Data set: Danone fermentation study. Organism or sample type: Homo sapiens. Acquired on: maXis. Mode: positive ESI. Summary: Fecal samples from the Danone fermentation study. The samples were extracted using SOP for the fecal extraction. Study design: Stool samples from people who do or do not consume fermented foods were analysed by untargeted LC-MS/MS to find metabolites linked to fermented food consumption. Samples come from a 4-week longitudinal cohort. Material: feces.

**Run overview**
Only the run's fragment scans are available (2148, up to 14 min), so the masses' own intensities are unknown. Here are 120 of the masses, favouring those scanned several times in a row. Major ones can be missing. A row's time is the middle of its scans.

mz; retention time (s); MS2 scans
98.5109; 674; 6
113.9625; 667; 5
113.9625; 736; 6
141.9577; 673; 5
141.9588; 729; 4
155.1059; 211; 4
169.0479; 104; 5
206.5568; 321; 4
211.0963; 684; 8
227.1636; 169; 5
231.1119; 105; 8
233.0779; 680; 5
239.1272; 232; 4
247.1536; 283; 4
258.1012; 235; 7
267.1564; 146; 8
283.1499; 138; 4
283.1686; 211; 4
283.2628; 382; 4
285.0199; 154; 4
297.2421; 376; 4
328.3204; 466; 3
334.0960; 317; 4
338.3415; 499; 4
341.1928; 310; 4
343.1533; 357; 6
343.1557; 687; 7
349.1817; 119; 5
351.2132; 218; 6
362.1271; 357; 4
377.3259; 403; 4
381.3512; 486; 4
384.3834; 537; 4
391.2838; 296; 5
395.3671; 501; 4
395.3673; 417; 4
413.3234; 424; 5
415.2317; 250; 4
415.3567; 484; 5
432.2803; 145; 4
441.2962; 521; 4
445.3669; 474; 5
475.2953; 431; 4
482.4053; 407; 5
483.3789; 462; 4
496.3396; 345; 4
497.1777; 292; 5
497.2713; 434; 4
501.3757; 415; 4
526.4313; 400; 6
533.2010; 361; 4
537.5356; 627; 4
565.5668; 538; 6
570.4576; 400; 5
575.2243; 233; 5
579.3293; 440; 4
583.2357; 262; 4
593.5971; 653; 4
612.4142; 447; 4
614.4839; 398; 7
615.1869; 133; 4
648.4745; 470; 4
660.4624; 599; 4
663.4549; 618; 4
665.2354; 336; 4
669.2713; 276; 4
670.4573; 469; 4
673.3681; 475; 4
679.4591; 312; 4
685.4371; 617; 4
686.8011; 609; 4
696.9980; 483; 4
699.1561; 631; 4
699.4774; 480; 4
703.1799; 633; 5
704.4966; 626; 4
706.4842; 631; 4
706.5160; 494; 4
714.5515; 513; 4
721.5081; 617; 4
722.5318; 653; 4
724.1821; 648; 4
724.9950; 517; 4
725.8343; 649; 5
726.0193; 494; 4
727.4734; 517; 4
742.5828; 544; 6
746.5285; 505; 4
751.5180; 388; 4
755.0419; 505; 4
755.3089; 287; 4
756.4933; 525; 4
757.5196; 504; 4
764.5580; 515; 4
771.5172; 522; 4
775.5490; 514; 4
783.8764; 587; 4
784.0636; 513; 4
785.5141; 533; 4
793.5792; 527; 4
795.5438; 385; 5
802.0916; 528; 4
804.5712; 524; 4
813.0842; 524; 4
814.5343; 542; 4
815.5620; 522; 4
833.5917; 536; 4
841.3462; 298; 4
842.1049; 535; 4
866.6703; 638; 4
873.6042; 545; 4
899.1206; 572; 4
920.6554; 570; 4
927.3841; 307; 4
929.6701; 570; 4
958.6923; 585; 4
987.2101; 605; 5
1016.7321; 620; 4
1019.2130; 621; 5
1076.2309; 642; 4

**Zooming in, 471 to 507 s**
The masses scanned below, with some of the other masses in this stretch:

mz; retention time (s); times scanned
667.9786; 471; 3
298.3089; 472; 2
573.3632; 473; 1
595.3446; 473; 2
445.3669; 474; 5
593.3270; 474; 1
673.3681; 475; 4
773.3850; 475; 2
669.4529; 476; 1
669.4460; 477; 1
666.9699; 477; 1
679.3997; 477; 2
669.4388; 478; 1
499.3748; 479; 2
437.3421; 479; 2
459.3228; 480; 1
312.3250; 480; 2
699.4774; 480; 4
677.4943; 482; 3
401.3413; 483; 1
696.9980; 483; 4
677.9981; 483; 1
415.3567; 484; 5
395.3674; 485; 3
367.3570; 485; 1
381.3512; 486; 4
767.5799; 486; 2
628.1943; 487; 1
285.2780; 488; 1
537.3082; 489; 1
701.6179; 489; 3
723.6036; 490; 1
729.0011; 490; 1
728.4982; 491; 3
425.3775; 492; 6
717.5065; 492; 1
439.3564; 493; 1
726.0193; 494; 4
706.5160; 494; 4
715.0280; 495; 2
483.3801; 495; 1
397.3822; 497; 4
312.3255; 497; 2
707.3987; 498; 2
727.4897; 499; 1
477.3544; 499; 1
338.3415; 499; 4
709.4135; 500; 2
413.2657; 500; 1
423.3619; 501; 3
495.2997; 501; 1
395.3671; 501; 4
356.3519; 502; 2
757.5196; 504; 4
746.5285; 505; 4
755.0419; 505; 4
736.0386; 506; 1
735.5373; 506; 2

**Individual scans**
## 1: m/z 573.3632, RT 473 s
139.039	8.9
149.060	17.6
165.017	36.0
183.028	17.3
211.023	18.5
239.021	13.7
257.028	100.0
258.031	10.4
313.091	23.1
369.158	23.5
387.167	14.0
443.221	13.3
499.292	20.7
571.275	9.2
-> Ion C30H53O10+, likely [M+H]+ of C30H52O10; structure open.
Peak assignments: m/z 139.039 C7H7O3+ | m/z 149.060 C9H9O2+ | m/z 165.017 C8H5O4+ | m/z 183.028 C8H7O5+ | m/z 211.023 C9H7O6+ | m/z 257.028 C10H9O8+ | m/z 313.091 C14H17O8+

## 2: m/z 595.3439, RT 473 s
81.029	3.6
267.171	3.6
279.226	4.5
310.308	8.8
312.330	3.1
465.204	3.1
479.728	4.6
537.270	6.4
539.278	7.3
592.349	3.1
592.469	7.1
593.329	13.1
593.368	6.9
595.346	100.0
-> Comes out with scan 1, and together they fit one molecule, C30H52O10, as [M+H]+ there and [M+Na]+ here. The ion is then C30H52NaO10+.

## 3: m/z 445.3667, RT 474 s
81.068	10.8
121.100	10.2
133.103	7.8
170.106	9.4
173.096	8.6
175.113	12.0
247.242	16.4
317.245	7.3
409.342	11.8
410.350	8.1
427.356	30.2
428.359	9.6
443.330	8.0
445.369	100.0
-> Composition C29H49O3+; not identified further.

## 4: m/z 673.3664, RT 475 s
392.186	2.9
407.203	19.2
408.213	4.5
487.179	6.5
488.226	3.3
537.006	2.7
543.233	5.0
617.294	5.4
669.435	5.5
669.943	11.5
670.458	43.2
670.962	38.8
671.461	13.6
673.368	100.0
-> Ion formula probably C39H54NaO8+. This ion alone may not settle the call.

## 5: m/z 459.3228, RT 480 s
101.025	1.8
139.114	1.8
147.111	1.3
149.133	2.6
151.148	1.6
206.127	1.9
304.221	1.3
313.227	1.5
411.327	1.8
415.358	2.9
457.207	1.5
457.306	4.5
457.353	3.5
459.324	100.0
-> Composition C30H44NaO2+; not identified further. This ion alone may not settle the call.

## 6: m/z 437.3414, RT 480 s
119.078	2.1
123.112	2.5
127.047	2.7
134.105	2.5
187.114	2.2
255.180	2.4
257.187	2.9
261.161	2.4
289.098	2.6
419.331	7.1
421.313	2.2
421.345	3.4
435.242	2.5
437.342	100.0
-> Ion formula probably C30H45O2+.

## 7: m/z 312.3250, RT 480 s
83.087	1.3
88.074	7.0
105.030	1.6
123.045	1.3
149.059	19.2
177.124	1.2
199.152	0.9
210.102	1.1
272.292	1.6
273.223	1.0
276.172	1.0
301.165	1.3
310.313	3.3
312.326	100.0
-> Composition C20H42NO+; not identified further. This scan alone may not settle the call.

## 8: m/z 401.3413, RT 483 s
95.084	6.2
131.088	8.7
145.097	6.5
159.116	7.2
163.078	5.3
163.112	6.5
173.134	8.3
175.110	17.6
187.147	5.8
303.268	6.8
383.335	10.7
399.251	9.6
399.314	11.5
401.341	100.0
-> Composition C27H45O2+; not identified further.

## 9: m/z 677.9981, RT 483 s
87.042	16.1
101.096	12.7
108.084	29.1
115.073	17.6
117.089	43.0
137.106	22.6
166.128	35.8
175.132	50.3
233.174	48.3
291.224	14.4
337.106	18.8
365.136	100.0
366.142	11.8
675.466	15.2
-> Small ions: 137.106 C8H13N2+, 101.096 C6H13O+. No formula scored well. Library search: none.

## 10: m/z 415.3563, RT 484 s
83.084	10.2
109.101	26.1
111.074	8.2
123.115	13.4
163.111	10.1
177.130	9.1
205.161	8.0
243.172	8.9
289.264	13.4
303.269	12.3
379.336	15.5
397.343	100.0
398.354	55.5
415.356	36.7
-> Ion formula probably C28H47O2+.
Ranked candidates for C28H46O2 [M+H]+: zymosterol intermediate 1a, CC(C)=CCCC(C)C1CCC2C3=C(CCC21C)C1(C)CCC(O)C(CO)C1CC3, p=20% | CCC(=CCCC(C)C1CCC2C3=C(CCC21C)C1(C)CCC(O)CC1CC3)CO, p=14% | C=C1C(=CC=C2CCCC3(C)C2CCC3C(C)CCC(C)C(C)C)CC(O)CC1O, p=12% | CC(=CCCC(C)C1CCC2C3=C(CCC21C)C1(C)CCC(O)CC1CC3)CCO, p=7% | not listed, p=47%
Peak assignments: m/z 83.084 C6H11+ | m/z 109.101 C8H13+ | m/z 163.111 C11H15O+ | m/z 303.269 C21H35O+ | m/z 379.336 C28H43+ loss of 2 H2O | m/z 398.354 C28H46O+• | m/z 415.356 precursor

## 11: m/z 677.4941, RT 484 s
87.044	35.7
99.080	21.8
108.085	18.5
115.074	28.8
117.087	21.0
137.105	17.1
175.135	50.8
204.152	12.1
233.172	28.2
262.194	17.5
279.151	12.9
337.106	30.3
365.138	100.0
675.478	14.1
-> Ion formula probably C40H69O8+. This scan alone may not settle the call.

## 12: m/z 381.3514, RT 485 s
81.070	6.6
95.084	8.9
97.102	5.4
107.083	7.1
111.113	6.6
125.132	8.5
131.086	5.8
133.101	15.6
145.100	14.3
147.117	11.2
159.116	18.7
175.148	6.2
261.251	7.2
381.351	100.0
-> Ion formula probably C28H45+. This scan alone may not settle the call.

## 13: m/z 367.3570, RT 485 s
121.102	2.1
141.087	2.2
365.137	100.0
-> Ion formula probably C24H47O2+. Much of the strong signal is not assigned to this ion.

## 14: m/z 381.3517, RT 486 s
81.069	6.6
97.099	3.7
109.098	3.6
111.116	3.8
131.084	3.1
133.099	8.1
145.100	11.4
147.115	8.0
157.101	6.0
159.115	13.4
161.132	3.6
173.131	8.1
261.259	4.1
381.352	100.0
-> Ion formula probably C28H45+. This scan alone may not settle the call.

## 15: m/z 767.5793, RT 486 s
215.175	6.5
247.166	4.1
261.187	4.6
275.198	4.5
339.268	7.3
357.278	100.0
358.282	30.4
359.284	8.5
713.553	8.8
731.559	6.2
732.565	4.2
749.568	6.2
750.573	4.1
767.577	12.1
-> [M+H]+ of C48H78O7; a weak lead is CC(CCC(=O)OC(=O)CCC(C)C1CCC2C3C(O)CC4CC(O)CCC4(C)C3CCC12C)C1CCC2C3C(O)CC4CC(O)CCC4(C)C3CCC12C or something close to it. Class: Steroids and steroid derivatives. This scan alone may not settle the call.
Peak assignments: m/z 339.268 C24H35O+ | m/z 357.278 C24H37O2+ | m/z 713.553 C48H73O4+ loss of 3 H2O | m/z 731.559 C48H75O5+ loss of 2 H2O | m/z 749.568 C48H77O6+ loss of H2O | m/z 767.577 precursor

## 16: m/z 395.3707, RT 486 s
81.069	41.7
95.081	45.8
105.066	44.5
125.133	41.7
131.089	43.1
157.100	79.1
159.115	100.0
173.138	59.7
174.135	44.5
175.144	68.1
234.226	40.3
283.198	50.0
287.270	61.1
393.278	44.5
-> Small ions: 157.100 C12H13+, 125.133 C9H17+, 105.066 C3H9N2O2+, 81.069 C6H9+. No formula scored well. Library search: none.

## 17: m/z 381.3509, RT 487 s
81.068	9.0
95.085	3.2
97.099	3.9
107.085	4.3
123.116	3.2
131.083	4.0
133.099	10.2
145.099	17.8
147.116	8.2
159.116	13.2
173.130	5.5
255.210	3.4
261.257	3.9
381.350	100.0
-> Ion C28H45+, likely [M+H-2H2O]+ of C28H48O2; structure open.

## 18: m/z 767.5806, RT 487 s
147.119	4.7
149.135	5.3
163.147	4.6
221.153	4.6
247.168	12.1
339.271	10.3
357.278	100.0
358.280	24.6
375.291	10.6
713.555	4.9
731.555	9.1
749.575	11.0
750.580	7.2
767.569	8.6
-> [M+H]+ of C48H78O7; a weak lead is CC(CCC(=O)OC(=O)CCC(C)C1CCC2C3C(O)CC4CC(O)CCC4(C)C3CCC12C)C1CCC2C3C(O)CC4CC(O)CCC4(C)C3CCC12C or something close to it. Class: Steroids and steroid derivatives. This scan alone may not settle the call.
Peak assignments: m/z 163.147 C12H19+ | m/z 221.153 C14H21O2+ | m/z 247.168 C16H23O2+ | m/z 357.278 C24H37O2+

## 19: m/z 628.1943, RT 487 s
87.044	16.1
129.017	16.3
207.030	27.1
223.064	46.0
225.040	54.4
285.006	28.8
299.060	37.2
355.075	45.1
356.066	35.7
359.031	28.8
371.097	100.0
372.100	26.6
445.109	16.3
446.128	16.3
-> Small ions: 87.044 C4H7O2+. No formula scored well. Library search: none.

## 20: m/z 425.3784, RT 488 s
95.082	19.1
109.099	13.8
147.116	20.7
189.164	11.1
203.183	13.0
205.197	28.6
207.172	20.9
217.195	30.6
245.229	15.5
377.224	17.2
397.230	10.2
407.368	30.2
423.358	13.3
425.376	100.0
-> Composition C30H49O+; not identified further.

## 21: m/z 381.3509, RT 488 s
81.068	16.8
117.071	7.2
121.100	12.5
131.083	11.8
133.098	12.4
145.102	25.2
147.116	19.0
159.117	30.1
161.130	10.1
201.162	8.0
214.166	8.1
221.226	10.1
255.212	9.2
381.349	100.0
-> Ion formula probably C28H45+. This scan alone may not settle the call.

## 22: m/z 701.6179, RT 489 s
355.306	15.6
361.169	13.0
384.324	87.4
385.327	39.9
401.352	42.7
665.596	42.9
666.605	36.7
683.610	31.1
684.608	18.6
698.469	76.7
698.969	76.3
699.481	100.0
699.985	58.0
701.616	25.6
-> Ion formula probably C44H81N2O4+. Much of the strong signal is not assigned to this ion.

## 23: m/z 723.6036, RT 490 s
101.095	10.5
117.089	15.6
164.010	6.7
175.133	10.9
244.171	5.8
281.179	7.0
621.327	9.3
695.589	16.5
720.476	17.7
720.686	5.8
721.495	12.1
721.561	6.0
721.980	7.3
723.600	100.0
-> Ion formula probably C44H80N2NaO4+. This ion alone may not settle the call.

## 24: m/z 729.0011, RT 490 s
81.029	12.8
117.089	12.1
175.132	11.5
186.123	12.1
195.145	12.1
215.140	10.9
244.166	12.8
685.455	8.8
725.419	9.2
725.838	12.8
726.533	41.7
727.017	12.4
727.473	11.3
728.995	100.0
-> No formula scored well. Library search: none.

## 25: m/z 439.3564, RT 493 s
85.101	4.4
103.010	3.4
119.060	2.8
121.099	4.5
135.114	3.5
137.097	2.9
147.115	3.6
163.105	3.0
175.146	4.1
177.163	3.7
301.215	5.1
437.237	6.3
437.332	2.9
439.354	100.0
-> Ion formula probably C30H47O2+.

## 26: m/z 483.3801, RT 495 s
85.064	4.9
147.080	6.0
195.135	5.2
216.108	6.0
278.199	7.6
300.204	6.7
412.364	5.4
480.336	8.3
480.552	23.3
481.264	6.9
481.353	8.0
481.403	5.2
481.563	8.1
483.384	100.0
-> Ion formula probably C32H51O3+. This scan alone may not settle the call.

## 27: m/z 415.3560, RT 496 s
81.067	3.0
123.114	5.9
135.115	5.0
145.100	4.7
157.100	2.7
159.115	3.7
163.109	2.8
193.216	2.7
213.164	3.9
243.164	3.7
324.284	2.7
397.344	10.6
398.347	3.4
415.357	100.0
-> Composition C28H47O2+; not identified further.

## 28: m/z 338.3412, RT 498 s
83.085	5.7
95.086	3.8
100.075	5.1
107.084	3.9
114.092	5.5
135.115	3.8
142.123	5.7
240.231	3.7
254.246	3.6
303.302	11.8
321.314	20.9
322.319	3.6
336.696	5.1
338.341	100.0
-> Likely the lipid FA 22:1 amide (C22H43NO, [M+H]+).

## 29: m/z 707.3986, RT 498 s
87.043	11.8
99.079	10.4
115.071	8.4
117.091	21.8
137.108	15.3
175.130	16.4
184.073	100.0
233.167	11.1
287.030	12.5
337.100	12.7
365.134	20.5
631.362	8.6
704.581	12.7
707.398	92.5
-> Small ions: 117.091 C6H13O2+. No formula scored well. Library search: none.

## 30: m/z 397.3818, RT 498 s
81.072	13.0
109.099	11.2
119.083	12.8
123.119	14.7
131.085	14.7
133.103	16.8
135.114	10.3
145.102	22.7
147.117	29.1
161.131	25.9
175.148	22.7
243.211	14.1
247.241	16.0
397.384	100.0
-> Ion formula probably C29H49+.

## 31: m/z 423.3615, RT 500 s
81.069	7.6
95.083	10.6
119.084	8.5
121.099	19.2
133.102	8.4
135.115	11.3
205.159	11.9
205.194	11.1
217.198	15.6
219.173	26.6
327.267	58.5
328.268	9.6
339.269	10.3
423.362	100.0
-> Ion C30H47O+, likely [M+H]+ of C30H46O; structure open.
Peak assignments: m/z 133.102 C10H13+ | m/z 205.159 C14H21O+ | m/z 205.194 C15H25+ | m/z 219.173 C15H23O+ | m/z 327.267 C23H35O+ loss of C7H12 | m/z 339.269 C24H35O+ loss of C6H12 | m/z 423.362 precursor

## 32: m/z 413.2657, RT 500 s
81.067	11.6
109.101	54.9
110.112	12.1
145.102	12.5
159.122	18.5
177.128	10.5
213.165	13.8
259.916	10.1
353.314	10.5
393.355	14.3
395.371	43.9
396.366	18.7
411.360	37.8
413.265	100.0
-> Ion formula probably C24H38NaO4+.

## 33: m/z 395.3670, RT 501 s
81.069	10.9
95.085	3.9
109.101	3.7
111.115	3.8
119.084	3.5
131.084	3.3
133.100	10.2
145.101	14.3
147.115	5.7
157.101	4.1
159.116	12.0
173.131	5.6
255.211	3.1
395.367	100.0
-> Ion formula probably C29H47+. Class: Steroids and steroid derivatives.
Ranked candidates: Ikshusterol, CCC(CCC(C)C1CCC2C3C(O)C=C4CC(O)CCC4(C)C3CCC12C)C(C)C as [M+H-2H2O]+, p=19% | Stigmast-4-ene-3,6-diol, CCC(CCC(C)C1CCC2C3CC(O)C4=CC(O)CCC4(C)C3CCC12C)C(C)C as [M+H-2H2O]+, p=4% | CCC(CCC(C)C1CCC2C3C=CC4=CC=CCC4(C)C3CCC12C)C(C)C as [M+H]+, p=4% | not listed, p=73%
Peak assignments: m/z 81.069 C6H9+ | m/z 95.085 C7H11+ | m/z 109.101 C8H13+ | m/z 145.101 C11H13+ | m/z 157.101 C12H13+ | m/z 255.211 C19H27+ | m/z 395.367 precursor

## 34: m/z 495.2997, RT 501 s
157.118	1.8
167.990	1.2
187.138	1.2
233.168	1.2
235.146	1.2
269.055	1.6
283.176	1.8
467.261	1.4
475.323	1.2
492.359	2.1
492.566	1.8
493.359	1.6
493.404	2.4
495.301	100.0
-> Composition C29H45NaO3P+; not identified further. This ion alone may not settle the call.

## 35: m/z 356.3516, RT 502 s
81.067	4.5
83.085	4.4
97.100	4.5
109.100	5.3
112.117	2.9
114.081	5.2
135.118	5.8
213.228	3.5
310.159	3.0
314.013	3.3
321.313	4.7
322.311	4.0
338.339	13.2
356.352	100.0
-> Composition C22H46NO2+; not identified further.

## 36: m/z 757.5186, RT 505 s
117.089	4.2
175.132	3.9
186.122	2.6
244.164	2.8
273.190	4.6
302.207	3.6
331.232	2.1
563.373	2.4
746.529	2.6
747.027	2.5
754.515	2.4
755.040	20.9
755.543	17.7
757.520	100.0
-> Ion formula probably C41H75NO9P+. What was isolated is the M+1 isotope of that ion.

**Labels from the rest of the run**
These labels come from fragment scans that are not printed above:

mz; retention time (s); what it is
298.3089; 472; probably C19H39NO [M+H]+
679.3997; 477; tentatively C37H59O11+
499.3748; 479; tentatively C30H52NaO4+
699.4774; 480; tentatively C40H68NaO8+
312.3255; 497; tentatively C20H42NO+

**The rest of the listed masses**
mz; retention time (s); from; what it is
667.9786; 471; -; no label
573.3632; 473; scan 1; probably C30H52O10 [M+H]+
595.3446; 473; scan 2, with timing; probably [M+Na]+ of the molecule that gives 573.3632 (C30H52O10)
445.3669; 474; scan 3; probably C29H49O3+
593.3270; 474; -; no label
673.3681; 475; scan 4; tentatively C39H54NaO8+
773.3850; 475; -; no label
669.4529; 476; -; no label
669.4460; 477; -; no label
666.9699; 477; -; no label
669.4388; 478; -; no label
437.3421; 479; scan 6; tentatively C30H45O2+
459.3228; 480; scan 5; probably C30H44NaO2+
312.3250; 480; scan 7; probably C20H42NO+
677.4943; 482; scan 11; tentatively C40H69O8+
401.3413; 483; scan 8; probably C27H45O2+
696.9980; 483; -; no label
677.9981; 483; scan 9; no label
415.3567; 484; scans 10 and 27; tentatively C28H47O2+
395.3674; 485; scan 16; no label
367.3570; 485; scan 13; tentatively C24H47O2+ (the spectrum may be mixed)
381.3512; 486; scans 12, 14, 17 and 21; probably C28H48O2 [M+H-2H2O]+
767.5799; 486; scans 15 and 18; tentatively CC(CCC(=O)OC(=O)CCC(C)C1CCC2C3C(O)CC4CC(O)CCC4(C)C3CCC12C)C1CCC2C3C(O)CC4CC(O)CCC4(C)C3CCC12C or an isomer, C48H78O7 [M+H]+
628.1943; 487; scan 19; no label
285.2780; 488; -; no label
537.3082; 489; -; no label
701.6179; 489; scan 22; tentatively C44H81N2O4+ (the spectrum may be mixed)
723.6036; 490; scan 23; tentatively C44H80N2NaO4+
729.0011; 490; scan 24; no label
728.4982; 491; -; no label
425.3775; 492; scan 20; probably C30H49O+
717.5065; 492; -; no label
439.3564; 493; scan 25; tentatively C30H47O2+
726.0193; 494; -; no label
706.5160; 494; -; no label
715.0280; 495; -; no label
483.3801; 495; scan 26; tentatively C32H51O3+
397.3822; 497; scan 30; tentatively C29H49+
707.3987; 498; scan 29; no label
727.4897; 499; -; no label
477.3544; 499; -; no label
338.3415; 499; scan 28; likely FA 22:1 amide, C22H43NO [M+H]+, usually a lab contaminant
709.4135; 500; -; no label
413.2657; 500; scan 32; tentatively C24H38NaO4+
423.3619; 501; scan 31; probably C30H46O [M+H]+
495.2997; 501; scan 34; probably C29H45NaO3P+
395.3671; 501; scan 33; tentatively C29H47+
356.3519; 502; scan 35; probably C22H46NO2+
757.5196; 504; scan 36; perhaps an isotope peak of C41H75NO9P+
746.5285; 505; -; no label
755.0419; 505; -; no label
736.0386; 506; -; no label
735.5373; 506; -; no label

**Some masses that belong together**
- At 473 s, 2 masses probably come from one molecule, C30H52O10: 573.3632 [M+H]+ and 595.3446 [M+Na]+.